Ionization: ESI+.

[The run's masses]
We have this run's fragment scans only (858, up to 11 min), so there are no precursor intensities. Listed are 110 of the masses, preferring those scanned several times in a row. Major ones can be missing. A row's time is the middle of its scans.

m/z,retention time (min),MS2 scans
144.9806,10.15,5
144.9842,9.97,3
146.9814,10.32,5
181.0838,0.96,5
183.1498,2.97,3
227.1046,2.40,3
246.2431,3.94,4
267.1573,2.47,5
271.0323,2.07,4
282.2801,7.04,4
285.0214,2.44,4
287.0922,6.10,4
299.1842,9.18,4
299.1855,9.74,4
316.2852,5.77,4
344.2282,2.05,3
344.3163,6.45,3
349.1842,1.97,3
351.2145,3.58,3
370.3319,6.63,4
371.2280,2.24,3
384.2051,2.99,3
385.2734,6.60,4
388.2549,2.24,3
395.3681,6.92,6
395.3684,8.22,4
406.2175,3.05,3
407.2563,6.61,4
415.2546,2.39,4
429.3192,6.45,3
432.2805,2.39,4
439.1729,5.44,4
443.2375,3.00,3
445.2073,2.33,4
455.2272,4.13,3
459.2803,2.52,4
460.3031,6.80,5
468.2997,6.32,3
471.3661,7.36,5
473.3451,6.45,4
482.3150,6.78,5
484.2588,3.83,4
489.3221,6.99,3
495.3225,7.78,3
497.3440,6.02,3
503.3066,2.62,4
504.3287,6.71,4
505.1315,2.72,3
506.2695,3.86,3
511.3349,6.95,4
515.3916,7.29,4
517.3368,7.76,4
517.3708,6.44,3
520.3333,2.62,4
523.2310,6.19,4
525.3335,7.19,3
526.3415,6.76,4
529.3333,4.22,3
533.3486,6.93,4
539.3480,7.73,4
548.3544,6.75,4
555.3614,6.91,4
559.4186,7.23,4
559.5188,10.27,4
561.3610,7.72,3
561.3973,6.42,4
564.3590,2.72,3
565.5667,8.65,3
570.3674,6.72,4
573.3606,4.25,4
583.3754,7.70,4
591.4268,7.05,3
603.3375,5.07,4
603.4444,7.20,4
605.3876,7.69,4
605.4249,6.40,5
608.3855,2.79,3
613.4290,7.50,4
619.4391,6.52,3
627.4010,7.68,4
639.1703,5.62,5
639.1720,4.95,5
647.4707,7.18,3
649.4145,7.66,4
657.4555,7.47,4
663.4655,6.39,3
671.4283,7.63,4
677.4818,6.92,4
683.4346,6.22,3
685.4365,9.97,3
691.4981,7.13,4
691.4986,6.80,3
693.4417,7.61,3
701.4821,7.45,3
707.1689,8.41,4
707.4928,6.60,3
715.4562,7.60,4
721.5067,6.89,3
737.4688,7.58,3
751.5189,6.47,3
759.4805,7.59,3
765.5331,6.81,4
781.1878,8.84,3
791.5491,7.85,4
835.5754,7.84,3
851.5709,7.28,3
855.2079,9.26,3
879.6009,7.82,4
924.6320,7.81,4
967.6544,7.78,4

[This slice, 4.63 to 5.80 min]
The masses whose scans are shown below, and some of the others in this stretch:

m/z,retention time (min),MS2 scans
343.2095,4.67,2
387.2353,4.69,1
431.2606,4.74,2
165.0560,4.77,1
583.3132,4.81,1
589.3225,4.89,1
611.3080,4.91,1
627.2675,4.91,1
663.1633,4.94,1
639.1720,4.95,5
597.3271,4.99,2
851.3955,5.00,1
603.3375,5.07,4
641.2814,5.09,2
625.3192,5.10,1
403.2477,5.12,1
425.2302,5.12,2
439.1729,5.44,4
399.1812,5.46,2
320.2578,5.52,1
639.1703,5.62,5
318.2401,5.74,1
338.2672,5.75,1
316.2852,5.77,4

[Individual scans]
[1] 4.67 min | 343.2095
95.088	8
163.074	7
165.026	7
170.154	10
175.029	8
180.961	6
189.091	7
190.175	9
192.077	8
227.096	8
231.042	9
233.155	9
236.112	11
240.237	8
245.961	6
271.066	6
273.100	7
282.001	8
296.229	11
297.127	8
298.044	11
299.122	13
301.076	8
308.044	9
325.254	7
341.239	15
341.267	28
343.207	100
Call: Best ion formula, uncertain: C16H32NaO6+. This ion alone may not settle the call.

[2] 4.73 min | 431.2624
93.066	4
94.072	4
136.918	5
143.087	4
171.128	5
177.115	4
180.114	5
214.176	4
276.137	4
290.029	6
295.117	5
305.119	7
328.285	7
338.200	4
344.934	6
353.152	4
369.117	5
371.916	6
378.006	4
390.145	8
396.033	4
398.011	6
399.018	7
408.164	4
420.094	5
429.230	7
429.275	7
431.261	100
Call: Best ion formula, uncertain: C20H40NaO8+. This ion alone may not settle the call.

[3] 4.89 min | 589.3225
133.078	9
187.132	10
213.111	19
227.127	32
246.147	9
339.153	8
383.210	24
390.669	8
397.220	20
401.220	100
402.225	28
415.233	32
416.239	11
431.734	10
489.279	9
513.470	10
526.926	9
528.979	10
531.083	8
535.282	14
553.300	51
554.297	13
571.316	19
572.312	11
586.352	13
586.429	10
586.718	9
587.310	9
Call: Composition C29H49O12+; not identified further. A better scan would help confirm this.

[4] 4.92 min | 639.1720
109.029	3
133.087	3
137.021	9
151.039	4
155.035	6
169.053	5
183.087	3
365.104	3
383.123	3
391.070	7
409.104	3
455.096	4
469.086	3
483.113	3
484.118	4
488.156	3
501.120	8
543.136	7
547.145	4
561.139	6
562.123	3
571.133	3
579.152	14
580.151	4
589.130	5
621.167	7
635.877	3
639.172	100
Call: Best ion formula, uncertain: C32H31O14+.

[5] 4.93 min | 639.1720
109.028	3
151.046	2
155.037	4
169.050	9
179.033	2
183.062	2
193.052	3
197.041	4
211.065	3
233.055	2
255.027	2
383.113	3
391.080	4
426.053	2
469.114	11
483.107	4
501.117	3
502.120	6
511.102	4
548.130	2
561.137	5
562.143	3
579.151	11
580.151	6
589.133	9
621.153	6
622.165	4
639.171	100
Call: Composition C32H31O14+; not identified further.

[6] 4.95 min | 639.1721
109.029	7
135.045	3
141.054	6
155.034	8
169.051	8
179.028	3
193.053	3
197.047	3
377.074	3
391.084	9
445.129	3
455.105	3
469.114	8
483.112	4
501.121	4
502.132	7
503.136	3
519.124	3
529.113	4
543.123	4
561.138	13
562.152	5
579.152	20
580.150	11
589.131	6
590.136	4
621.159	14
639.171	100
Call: Likely formula C32H30O14 ([M+H]+, ion C32H31O14+).

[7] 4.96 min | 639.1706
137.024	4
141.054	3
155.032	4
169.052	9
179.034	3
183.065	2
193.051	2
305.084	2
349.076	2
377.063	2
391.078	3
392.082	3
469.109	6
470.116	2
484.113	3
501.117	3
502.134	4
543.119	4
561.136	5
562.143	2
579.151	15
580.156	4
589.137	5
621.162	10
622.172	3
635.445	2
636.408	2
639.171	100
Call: Composition C32H31O14+; not identified further.

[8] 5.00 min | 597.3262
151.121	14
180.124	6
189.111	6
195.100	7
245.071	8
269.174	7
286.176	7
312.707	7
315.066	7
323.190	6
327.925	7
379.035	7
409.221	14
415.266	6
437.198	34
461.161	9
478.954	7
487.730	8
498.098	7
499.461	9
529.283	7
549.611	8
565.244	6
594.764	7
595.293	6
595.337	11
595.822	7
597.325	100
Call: Composition C29H50NaO11+; not identified further. A better scan would help confirm this.

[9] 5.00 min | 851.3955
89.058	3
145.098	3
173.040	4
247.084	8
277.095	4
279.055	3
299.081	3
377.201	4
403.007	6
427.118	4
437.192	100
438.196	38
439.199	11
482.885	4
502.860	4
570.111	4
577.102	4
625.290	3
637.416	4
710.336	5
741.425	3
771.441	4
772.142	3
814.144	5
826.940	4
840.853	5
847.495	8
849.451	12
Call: Best ion formula, uncertain: C48H60NaO12+. A better scan would help confirm this.
Peak assignments: 437.192: C24H30NaO6+

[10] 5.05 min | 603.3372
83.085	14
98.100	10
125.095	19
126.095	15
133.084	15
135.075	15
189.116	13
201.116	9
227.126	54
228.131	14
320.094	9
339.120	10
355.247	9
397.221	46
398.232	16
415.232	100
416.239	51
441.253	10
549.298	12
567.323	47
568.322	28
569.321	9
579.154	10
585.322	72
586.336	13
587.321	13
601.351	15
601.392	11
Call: Best ion formula, uncertain: C30H51O12+. This ion alone may not settle the call.

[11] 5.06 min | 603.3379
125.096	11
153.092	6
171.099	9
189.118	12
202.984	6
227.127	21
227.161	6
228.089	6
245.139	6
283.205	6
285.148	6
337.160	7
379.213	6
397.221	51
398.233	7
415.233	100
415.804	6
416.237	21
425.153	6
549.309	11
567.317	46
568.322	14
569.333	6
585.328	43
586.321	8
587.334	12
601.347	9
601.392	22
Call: Best ion formula, uncertain: C30H51O12+.
Peak assignments: 585.328: C30H49O11+ (H2O lost); 567.317: C30H47O10+ (2 H2O lost); 415.233: C21H35O8+; 397.221: C21H33O7+; 285.148: C18H21O3+; 283.205: C20H27O+; 227.127: C12H19O4+; 125.096: C8H13O+

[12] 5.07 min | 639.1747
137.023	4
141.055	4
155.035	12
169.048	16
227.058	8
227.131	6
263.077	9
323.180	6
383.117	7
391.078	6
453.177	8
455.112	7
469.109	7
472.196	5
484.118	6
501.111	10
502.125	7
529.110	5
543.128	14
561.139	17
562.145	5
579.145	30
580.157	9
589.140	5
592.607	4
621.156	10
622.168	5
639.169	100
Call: By mass alone: 141.055 C7H9O3+.

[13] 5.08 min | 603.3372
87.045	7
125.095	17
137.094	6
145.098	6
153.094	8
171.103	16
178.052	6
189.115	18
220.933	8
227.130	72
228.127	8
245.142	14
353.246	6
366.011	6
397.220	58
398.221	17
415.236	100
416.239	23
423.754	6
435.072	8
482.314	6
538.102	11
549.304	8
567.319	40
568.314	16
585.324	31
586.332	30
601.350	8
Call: Best ion formula, uncertain: C30H51O12+. This ion alone may not settle the call.

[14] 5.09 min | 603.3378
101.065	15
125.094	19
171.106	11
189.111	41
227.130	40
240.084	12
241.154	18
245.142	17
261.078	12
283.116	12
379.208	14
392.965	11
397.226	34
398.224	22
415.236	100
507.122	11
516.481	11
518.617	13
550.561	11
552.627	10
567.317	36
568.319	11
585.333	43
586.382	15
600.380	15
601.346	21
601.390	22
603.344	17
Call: Best ion formula, uncertain: C30H51O12+. This ion alone may not settle the call.

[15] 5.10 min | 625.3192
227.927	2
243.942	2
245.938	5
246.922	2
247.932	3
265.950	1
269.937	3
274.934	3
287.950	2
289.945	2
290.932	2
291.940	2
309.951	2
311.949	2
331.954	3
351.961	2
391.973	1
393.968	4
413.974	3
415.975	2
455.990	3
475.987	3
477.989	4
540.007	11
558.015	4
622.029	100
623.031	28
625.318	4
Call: Best ion formula, uncertain: C30H50NaO12+. This ion alone may not settle the call. Much of the strong signal is not assigned to this ion.

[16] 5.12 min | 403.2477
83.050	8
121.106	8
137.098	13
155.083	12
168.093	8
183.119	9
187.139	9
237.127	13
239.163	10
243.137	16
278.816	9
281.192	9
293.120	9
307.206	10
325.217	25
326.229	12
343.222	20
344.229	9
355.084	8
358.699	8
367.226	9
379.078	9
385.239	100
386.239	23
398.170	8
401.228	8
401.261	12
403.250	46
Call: Composition C24H35O5+; not identified further.

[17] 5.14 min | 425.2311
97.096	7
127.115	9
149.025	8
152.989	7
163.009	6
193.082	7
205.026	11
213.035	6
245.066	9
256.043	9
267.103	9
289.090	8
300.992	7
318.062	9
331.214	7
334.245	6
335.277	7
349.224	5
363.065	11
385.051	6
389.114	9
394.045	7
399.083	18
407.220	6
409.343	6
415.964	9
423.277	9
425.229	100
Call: Composition C24H34NaO5+; not identified further. This ion alone may not settle the call.

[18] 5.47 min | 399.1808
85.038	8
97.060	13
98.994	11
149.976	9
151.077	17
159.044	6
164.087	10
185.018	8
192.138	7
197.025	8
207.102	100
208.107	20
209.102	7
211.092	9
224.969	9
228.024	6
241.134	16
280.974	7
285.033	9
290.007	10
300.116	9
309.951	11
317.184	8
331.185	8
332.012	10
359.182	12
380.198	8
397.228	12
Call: Best ion formula, uncertain: C23H27O6+.

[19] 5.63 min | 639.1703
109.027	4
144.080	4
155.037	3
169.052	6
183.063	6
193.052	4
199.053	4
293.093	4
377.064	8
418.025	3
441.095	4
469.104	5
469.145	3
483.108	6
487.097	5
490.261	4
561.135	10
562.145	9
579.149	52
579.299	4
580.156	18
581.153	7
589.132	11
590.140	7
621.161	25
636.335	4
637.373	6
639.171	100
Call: Formula only (level 4): C32H21F3N8O4, [M+H]+.
Peak assignments: 639.171: C32H22F3N8O4+ (precursor); 621.161: C32H20F3N8O3+ (H2O lost); 589.132: C31H16F3N8O2+; 579.149: C30H18F3N8O2+ (C2H4O2 lost); 144.080: C10H10N+

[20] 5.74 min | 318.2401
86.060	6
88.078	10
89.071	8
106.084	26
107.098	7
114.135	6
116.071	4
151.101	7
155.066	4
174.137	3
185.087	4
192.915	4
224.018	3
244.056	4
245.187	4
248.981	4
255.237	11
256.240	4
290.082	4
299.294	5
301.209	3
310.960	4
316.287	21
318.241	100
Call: Best ion formula, uncertain: C18H33NNaO2+. This ion alone may not settle the call.

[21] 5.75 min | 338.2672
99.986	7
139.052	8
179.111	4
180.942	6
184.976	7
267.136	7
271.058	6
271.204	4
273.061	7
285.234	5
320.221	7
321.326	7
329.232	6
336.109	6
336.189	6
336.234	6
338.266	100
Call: Best ion formula, uncertain: C20H36NO3+. A better scan would help confirm this.

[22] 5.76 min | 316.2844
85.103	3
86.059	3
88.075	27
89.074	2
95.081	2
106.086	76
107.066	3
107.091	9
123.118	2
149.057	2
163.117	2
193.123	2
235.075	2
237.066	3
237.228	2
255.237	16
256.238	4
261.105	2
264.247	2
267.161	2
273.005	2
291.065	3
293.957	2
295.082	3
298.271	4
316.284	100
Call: Likely formula C18H37NO3 ([M+H]+, ion C18H38NO3+). A better scan would help confirm this.
Chance of each structure for C18H37NO3 [M+H]+: N,N-bis(2-hydroxyethyl)tetradecanamide, CCCCCCCCCCCCCC(=O)N(CCO)CCO, p=0.32; none of these, p=0.68
Peak assignments: 316.284: C18H38NO3+ (precursor); 106.086: C4H12NO2+; 88.075: C4H10NO+

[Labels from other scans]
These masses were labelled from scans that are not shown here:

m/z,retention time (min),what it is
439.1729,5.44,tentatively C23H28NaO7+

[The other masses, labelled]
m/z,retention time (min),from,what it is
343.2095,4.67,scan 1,tentatively C16H32NaO6+
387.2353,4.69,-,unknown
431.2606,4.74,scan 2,tentatively C20H40NaO8+
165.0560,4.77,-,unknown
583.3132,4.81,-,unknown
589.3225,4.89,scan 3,probably C29H49O12+
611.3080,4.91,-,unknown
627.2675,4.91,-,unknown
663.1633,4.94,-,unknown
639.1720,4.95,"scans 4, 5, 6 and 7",probably C32H30O14 [M+H]+
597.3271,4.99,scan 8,probably C29H50NaO11+
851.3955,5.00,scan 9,tentatively C48H60NaO12+
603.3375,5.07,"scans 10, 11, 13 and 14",tentatively C30H51O12+
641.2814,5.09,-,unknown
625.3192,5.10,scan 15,tentatively C30H50NaO12+ (the spectrum may be mixed)
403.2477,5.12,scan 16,probably C24H35O5+
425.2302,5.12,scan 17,probably C24H34NaO5+
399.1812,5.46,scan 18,tentatively C23H27O6+
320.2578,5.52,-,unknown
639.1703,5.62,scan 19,probably C32H21F3N8O4 [M+H]+
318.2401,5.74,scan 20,tentatively C18H33NNaO2+
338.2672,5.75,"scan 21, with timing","tentatively C20H36NO3+, though it may just be [M+Na]+ of the molecule that gives 316.2852 (C18H37NO3)"
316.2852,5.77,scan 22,probably C18H37NO3 [M+H]+